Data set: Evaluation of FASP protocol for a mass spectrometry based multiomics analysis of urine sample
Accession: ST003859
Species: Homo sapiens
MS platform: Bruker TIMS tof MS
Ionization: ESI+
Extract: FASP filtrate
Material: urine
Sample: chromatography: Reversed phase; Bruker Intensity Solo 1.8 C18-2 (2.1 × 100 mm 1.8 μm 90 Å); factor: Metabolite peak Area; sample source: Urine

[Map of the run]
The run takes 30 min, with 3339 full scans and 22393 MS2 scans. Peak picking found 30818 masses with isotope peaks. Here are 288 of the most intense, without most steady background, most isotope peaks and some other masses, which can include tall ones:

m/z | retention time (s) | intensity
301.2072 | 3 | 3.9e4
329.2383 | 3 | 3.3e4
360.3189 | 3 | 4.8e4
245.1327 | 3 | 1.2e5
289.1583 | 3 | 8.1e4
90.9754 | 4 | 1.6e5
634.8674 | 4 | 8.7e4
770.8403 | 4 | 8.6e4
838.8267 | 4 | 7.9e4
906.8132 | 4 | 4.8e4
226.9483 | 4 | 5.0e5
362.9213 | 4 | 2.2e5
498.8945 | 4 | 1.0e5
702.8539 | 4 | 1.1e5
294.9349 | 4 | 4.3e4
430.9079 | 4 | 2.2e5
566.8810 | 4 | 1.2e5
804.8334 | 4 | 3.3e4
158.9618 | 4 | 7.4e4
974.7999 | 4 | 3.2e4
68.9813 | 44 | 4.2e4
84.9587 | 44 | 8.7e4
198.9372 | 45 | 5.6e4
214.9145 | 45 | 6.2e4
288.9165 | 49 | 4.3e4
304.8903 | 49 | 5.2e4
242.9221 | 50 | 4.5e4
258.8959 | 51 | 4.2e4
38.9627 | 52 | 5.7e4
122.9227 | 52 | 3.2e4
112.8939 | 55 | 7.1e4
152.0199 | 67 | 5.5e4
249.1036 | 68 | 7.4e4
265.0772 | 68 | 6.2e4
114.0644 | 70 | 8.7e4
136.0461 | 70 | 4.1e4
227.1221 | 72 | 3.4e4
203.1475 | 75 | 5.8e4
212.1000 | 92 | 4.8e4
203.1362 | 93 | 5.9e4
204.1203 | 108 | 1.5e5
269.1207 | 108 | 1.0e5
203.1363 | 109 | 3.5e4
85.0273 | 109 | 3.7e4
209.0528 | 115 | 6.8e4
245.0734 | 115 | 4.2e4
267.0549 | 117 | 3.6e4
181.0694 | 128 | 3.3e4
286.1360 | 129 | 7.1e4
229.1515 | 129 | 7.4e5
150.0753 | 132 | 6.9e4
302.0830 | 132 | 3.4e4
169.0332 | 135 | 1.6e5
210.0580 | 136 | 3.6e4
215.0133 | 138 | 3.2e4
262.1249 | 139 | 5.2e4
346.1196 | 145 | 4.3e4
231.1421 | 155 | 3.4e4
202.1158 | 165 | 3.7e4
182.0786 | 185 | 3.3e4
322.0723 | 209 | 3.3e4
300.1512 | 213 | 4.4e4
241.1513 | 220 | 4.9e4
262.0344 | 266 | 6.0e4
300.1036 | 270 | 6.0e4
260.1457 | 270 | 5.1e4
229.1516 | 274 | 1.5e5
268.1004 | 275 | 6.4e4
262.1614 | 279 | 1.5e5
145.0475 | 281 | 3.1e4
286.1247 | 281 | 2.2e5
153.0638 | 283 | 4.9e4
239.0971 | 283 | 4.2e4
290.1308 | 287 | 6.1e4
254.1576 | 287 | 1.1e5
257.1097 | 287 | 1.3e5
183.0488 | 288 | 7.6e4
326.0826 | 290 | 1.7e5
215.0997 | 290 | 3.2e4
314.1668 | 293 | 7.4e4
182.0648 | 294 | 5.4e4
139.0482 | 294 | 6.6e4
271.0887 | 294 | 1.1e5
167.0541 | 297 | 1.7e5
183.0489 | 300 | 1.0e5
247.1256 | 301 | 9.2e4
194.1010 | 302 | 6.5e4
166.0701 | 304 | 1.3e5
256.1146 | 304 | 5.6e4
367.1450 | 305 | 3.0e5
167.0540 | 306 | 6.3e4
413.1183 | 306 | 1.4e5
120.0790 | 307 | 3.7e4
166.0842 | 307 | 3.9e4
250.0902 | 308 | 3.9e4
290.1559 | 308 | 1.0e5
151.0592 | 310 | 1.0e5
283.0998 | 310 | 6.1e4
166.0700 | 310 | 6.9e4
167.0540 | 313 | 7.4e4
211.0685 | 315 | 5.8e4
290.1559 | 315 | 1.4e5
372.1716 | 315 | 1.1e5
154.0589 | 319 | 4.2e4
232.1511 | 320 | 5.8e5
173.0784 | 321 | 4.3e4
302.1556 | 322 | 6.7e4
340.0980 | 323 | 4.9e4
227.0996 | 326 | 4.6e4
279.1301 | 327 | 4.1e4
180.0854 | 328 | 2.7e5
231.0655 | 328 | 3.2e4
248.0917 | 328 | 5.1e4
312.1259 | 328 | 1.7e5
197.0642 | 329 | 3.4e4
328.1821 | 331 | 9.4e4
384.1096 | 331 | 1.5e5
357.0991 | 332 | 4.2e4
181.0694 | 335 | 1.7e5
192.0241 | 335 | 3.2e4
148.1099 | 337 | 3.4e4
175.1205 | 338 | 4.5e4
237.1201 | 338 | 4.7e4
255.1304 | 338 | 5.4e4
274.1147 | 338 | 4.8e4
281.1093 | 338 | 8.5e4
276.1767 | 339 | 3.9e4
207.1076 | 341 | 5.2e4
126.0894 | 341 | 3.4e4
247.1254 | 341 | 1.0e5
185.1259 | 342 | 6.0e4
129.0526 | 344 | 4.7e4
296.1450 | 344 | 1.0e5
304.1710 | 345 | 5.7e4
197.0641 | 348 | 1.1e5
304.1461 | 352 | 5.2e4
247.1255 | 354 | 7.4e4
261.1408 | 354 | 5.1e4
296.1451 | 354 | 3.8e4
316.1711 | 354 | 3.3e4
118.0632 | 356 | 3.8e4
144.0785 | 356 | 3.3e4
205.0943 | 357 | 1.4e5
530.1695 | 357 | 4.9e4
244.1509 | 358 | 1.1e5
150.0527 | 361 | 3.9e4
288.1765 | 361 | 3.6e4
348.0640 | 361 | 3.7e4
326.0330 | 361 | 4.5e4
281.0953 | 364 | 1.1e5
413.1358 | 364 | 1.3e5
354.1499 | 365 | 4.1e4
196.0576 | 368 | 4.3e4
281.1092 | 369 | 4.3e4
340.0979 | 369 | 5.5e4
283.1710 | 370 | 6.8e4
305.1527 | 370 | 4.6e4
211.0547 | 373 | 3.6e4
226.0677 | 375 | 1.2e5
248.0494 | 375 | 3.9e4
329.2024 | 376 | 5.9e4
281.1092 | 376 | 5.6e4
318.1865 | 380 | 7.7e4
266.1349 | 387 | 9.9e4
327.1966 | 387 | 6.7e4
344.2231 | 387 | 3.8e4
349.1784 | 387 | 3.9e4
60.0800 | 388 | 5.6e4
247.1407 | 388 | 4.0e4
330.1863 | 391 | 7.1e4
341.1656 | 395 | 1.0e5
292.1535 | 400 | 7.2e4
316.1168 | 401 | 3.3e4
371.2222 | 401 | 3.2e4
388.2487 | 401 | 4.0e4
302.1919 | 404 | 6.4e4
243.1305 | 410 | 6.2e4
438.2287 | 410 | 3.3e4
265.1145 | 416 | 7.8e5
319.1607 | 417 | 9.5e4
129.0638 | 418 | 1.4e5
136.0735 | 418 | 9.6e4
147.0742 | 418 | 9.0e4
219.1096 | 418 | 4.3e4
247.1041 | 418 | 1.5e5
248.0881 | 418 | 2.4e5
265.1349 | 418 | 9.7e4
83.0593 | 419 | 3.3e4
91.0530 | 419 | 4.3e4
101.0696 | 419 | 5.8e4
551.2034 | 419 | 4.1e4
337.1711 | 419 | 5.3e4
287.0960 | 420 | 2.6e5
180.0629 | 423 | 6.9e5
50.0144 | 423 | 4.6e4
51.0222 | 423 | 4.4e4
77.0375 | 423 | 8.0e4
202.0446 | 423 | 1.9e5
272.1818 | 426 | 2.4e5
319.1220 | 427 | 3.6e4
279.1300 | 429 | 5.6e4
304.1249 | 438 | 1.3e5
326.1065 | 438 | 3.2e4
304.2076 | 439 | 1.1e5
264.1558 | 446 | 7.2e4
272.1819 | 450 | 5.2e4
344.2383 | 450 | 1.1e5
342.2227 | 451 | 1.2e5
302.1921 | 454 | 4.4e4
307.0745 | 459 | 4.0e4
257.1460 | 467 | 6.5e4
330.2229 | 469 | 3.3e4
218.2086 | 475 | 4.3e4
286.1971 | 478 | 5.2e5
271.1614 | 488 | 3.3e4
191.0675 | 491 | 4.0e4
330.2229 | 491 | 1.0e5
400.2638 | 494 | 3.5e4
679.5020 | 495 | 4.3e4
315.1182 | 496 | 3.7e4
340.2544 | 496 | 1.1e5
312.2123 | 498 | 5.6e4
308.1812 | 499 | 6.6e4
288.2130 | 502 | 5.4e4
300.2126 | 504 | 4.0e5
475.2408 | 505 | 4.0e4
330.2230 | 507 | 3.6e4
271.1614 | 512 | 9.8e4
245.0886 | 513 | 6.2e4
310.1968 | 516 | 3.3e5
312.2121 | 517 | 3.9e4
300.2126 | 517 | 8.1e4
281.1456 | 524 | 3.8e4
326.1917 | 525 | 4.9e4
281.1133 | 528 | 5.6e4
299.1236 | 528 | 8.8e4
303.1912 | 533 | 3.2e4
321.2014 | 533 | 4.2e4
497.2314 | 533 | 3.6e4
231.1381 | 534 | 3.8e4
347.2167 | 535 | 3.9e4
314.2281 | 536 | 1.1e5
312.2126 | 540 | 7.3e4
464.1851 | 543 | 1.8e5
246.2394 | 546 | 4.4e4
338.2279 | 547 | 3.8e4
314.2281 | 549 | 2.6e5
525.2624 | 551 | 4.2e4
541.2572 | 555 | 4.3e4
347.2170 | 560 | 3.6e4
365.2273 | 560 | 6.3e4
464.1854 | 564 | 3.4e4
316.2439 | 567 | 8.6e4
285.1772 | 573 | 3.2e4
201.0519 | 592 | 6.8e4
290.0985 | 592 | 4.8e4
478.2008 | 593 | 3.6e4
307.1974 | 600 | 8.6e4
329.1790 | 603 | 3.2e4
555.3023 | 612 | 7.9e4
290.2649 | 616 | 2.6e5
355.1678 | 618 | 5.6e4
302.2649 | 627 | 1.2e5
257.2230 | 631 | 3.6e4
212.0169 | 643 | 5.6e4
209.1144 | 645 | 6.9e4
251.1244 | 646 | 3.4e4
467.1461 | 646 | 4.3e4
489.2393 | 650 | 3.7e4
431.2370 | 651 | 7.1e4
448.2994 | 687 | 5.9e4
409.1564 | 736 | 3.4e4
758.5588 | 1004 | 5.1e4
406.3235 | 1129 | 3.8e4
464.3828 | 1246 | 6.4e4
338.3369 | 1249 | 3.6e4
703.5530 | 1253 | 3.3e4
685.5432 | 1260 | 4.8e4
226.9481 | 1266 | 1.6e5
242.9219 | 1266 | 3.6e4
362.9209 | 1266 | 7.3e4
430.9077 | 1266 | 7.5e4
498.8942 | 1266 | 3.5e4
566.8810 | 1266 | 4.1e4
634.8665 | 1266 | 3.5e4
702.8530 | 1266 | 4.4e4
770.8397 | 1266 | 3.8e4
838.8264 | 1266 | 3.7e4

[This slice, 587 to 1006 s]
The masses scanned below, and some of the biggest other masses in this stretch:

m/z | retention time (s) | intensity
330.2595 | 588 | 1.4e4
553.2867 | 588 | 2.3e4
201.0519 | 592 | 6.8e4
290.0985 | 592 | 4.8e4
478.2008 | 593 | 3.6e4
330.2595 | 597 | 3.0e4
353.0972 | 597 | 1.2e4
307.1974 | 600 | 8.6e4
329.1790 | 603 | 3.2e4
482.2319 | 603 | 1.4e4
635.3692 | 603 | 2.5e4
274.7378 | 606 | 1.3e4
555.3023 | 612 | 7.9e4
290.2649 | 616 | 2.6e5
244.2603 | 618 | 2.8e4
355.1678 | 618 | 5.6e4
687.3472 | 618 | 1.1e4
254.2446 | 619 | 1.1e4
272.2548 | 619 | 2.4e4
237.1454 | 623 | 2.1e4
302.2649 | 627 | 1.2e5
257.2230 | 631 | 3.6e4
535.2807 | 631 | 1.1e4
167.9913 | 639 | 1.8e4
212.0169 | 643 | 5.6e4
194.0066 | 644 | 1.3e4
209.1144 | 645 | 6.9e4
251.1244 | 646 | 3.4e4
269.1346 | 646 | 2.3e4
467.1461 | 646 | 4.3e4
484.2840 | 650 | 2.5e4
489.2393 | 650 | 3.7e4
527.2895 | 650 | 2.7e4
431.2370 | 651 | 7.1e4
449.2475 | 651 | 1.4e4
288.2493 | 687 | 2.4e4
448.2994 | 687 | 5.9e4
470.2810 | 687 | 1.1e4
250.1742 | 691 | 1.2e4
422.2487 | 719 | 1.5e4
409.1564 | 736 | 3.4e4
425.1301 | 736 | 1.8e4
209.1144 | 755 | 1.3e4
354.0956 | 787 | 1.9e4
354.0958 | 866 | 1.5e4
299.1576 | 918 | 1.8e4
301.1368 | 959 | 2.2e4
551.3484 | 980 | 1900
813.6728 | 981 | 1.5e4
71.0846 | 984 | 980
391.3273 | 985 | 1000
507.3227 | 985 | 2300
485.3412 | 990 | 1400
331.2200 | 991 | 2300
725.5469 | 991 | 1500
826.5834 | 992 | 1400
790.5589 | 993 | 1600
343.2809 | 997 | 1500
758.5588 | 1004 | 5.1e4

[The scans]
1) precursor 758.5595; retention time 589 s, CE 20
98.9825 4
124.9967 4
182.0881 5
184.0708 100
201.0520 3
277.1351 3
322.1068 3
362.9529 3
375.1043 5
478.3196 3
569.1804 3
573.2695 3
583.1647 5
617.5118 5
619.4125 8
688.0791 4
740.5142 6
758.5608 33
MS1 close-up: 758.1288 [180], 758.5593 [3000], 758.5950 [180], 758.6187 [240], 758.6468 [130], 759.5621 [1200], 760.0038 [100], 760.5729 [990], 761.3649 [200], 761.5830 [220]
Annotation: Fragments: 617.5118 C39H69O5+, 184.0708 C5H15NO4P+, 98.9825 H4O4P+. Likely formula C42H80NO8P ([M+H]+, ion C42H81NO8P+). Likely class: Glycerophospholipids.

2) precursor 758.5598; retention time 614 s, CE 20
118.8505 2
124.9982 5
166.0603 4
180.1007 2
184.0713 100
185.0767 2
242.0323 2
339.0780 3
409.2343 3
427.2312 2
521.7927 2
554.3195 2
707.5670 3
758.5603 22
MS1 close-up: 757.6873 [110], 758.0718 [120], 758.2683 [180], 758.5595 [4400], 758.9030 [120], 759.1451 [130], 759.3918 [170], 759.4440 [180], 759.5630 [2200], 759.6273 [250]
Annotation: Assigned ions: 184.0713 C5H15NO4P+, 166.0603 C5H13NO3P+, 124.9982 C2H6O4P+. Tentatively the lipid PC 34:2 (C42H80NO8P, [M+H]+).

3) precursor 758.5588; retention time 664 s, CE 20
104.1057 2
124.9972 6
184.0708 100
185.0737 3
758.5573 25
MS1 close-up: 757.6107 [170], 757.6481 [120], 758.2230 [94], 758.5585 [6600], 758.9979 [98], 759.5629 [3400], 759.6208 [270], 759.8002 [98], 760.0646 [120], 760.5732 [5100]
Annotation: Tentatively the lipid PC 34:2 (C42H80NO8P, [M+H]+).

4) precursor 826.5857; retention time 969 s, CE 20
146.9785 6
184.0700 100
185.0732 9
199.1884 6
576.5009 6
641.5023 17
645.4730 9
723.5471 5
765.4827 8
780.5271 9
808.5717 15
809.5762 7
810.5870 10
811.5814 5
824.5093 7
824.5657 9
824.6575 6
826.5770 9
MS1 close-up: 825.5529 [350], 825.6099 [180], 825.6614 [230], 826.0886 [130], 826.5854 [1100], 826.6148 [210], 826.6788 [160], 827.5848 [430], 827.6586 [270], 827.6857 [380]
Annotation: Tentatively the lipid PC 38:4;O (C46H84NO9P, [M+H]+). The spectrum may be mixed.

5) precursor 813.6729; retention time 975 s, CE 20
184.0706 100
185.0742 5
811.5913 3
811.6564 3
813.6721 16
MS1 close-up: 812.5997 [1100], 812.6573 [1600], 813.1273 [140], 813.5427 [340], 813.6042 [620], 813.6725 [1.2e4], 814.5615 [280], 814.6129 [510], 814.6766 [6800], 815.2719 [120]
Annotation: [M+H]+ of SM 42:2;O2, C47H93N2O6P.

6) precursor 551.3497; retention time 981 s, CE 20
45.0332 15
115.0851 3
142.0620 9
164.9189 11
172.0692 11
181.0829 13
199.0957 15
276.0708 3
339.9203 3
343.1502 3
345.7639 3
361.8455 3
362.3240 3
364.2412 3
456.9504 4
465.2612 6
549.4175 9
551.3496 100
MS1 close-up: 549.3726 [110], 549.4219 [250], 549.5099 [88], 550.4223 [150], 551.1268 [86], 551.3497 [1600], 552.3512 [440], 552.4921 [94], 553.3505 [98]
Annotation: Small ions: 115.0851 C5H11N2O+, 45.0332 C2H5O+.

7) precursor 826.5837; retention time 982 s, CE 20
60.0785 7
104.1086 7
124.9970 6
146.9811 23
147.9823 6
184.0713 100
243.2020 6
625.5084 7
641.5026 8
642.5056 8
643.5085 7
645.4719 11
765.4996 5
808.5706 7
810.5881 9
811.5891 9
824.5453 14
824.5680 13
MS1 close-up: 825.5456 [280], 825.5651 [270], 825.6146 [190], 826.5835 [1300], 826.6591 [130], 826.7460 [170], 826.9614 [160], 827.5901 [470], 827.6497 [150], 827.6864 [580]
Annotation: Ion formula probably C46H85NO9P+.

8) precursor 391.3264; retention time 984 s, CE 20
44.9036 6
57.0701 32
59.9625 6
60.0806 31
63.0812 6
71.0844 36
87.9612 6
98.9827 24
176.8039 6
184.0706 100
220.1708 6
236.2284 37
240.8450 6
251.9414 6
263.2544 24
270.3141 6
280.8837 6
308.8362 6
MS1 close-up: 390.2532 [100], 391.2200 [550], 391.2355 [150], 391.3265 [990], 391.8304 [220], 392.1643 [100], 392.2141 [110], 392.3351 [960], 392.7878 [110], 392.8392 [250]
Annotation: Small ions: 71.0844 C5H11+, 60.0806 C3H10N+, 57.0701 C4H9+. The spectrum may be mixed.

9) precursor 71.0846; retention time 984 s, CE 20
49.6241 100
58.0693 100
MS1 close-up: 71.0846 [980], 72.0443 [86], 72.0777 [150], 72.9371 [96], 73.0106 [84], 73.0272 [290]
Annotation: Ion formula probably C5H11+. Possibly formed in the source. Some main peaks are unassigned, so the spectrum may be mixed.

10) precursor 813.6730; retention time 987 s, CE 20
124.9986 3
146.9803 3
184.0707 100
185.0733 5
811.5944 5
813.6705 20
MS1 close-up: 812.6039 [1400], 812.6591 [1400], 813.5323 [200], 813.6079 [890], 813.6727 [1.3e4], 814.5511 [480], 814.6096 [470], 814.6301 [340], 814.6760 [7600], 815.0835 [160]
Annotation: [M+H]+ of SM 42:2;O2, C47H93N2O6P.

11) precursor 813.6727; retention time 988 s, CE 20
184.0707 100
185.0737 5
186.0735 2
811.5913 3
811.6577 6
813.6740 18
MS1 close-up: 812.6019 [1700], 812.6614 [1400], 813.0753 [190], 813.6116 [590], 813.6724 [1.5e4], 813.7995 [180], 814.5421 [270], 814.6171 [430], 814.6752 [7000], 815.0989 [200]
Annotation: [M+H]+ of SM 42:2;O2, C47H93N2O6P.

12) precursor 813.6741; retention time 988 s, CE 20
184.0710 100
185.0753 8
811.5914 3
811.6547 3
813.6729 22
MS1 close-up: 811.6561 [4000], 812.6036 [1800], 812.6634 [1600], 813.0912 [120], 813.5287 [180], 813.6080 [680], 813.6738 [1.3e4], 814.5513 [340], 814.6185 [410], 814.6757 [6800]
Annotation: [M+H]+ of SM 42:2;O2, C47H93N2O6P.

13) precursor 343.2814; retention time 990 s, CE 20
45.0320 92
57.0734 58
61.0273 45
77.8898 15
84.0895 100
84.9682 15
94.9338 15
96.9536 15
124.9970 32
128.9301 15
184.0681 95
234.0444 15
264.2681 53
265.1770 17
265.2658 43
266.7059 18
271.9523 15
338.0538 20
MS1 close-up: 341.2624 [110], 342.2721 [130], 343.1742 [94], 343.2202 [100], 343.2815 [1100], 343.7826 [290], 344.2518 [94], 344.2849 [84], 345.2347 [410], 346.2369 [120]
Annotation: Small ions: 61.0273 C2H5O2+, 45.0320 C2H5O+.

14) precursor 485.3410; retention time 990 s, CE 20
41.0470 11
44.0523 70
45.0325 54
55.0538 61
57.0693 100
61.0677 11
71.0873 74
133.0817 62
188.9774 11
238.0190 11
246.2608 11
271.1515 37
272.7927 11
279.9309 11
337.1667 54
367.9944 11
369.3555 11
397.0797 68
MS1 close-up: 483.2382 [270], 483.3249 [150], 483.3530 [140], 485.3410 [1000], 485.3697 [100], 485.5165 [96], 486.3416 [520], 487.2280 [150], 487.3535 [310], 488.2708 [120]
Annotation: Small ions: 57.0693 C4H9+, 55.0538 C4H7+, 45.0325 C2H5O+.

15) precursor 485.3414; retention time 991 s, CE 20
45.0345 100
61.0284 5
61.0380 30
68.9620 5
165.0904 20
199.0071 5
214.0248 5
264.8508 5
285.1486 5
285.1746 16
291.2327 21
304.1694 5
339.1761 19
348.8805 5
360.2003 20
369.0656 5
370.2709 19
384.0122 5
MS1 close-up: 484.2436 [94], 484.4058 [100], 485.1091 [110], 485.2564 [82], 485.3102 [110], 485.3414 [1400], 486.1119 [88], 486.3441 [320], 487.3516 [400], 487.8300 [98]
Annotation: Small ions: 61.0284 C2H5O2+, 45.0345 C2H5O+.

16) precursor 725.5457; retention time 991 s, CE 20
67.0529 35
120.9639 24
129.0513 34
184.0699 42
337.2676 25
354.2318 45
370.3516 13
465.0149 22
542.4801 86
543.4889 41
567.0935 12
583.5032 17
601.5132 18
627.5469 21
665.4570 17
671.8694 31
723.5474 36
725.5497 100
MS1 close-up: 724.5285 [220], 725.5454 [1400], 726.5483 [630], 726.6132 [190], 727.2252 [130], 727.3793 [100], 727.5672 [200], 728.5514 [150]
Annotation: Ion formula probably C41H78N2O6P+. This scan alone may not settle the call.

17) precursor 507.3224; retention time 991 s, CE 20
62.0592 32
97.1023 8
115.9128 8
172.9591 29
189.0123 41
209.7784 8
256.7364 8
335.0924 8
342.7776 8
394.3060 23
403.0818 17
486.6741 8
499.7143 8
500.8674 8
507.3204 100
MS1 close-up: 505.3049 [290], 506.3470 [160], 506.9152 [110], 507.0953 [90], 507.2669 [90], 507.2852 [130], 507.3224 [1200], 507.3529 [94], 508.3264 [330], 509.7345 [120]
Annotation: Small ions: 97.1023 C7H13+, 62.0592 C2H8NO+.

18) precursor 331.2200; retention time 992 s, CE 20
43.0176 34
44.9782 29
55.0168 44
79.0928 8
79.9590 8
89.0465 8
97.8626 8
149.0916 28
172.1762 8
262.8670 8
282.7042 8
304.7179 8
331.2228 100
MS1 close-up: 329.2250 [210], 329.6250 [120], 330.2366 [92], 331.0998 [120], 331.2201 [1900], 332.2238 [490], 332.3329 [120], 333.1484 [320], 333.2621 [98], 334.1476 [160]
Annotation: Small ions: 55.0168 C3H3O+, 43.0176 C2H3O+.

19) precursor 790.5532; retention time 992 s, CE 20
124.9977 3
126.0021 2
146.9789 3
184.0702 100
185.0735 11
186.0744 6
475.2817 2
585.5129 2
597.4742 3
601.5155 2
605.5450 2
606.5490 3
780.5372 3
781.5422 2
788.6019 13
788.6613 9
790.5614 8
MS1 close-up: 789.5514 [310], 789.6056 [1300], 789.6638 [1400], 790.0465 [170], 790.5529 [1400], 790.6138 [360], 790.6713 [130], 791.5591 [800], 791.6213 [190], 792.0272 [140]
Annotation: Likely formula C42H80NO10P ([M+H]+, ion C42H81NO10P+). Likely class: Glycerophospholipids.

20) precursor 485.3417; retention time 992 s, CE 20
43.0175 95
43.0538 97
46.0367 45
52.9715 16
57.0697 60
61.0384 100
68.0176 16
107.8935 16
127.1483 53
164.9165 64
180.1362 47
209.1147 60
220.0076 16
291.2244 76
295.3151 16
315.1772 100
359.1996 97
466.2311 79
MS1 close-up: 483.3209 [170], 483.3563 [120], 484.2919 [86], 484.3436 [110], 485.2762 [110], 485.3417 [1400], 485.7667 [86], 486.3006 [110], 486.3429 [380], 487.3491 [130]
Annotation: Small ions: 127.1483 C9H19+, 57.0697 C4H9+, 43.0538 C3H7+, 43.0175 C2H3O+.

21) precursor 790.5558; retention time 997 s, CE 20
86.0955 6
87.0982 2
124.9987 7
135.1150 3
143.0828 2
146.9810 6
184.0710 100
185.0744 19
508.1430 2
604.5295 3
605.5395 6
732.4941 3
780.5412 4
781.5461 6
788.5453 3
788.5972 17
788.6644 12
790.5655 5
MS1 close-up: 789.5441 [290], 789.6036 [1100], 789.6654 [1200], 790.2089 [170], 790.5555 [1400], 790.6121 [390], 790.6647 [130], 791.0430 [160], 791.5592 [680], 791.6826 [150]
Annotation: Likely formula C42H80NO10P ([M+H]+, ion C42H81NO10P+). Likely class: Glycerophospholipids. This scan alone may not settle the call. The spectrum may be mixed.

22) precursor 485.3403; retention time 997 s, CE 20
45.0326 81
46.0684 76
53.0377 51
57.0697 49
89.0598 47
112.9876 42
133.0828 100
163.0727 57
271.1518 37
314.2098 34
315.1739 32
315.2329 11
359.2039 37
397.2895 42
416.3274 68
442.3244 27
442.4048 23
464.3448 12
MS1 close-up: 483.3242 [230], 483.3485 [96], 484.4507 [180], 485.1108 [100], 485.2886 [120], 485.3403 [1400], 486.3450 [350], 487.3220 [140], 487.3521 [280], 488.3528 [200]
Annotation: Small ions: 89.0598 C4H9O2+, 57.0697 C4H9+, 45.0326 C2H5O+. Commonly read as 89.0598 (polyethylene glycol unit), though other structures fit.

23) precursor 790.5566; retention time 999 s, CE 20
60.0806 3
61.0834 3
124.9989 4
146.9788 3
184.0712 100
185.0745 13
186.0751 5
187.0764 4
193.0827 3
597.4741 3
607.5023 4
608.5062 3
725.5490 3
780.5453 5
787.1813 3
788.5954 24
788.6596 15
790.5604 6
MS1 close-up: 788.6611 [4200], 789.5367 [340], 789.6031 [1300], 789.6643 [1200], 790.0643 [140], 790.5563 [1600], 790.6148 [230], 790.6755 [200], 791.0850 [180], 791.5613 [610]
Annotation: Likely formula C42H80NO10P ([M+H]+, ion C42H81NO10P+). Likely class: Glycerophospholipids. This scan alone may not settle the call.

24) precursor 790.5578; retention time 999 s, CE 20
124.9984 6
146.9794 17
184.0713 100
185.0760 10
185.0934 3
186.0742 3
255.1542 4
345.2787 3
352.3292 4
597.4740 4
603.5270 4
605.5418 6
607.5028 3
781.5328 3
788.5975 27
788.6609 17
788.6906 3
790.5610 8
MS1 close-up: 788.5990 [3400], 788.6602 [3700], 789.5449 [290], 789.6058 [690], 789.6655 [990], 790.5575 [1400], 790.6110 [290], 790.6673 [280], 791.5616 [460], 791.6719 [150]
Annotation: Likely formula C42H80NO10P ([M+H]+, ion C42H81NO10P+). Likely class: Glycerophospholipids. This scan alone may not settle the call. The spectrum may be mixed.

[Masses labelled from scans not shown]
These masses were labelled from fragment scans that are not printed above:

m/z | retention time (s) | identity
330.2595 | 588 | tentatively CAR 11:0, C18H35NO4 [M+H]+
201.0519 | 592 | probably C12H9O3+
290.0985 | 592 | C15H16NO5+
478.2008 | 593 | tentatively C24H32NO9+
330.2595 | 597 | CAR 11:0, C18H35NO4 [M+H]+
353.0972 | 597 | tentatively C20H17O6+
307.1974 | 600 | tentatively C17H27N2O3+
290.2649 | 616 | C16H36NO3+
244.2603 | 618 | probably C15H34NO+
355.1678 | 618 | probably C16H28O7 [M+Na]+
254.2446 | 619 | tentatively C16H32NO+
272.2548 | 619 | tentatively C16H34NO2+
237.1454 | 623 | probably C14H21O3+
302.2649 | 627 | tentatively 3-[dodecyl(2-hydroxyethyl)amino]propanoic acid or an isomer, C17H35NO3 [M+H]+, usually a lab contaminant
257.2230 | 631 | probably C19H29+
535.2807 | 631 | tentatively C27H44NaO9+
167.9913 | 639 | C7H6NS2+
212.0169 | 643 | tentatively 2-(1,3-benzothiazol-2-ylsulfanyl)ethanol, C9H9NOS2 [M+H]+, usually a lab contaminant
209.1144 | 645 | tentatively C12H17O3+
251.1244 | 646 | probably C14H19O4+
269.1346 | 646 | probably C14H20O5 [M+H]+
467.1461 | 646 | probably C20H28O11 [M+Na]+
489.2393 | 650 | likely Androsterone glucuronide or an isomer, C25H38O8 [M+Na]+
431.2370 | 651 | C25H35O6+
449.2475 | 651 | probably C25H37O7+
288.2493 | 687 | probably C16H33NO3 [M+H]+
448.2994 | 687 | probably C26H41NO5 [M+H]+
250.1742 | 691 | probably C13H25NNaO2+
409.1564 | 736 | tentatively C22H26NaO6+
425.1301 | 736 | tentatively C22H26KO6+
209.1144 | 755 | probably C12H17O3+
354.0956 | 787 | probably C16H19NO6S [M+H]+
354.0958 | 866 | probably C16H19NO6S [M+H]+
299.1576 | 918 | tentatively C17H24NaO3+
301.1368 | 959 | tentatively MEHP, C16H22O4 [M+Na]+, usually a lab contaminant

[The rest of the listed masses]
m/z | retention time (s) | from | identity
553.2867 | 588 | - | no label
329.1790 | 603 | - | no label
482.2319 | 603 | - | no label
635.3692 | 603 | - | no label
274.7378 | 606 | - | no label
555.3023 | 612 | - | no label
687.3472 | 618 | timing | probably [2M+Na]+ of the molecule that gives 355.1678 (C16H28O7)
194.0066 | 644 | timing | probably [M+H-H2O]+ of the molecule that gives 212.0169 (tentatively 2-(1,3-benzothiazol-2-ylsulfanyl)ethanol), usually a lab contaminant
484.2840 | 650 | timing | probably [M+NH4]+ of the molecule that gives 489.2393 (likely Androsterone glucuronide or an isomer)
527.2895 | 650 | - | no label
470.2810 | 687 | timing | probably [M+Na]+ of the molecule that gives 448.2994 (C26H41NO5)
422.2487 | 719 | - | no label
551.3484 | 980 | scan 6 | no label
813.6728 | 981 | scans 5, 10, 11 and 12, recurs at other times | SM 42:2;O2, C47H93N2O6P [M+H]+ (perhaps background, or a peak's tail)
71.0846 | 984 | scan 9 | tentatively C5H11+ (the spectrum may be mixed)
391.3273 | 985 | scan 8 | no label
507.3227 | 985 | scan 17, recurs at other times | no label (perhaps background, or a peak's tail)
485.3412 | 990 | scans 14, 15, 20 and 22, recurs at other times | no label (perhaps background, or a peak's tail)
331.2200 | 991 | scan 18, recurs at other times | no label (perhaps background, or a peak's tail)
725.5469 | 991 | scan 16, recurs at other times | tentatively C41H78N2O6P+ (perhaps background, or a peak's tail)
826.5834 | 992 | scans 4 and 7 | tentatively PC 38:4;O, C46H84NO9P [M+H]+ (the spectrum may be mixed)
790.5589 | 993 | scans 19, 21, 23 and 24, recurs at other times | probably C42H80NO10P [M+H]+ (perhaps background, or a peak's tail)
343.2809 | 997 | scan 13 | no label
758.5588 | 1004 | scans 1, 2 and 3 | tentatively PC 34:2, C42H80NO8P [M+H]+

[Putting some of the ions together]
- At 618 s, 2 masses probably come from one molecule, C16H28O7: 355.1678 [M+Na]+ and 687.3472 [2M+Na]+.
- At 643 s, 2 masses probably come from one molecule, tentatively 2-(1,3-benzothiazol-2-ylsulfanyl)ethanol (C9H9NOS2), usually a lab contaminant: 212.0169 [M+H]+ and 194.0066 [M+H-H2O]+.
- At 650 s, 2 masses probably come from one molecule, likely Androsterone glucuronide or an isomer (C25H38O8): 489.2393 [M+Na]+ and 484.2840 [M+NH4]+.
- At 687 s, 2 masses probably come from one molecule, C26H41NO5: 448.2994 [M+H]+ and 470.2810 [M+Na]+.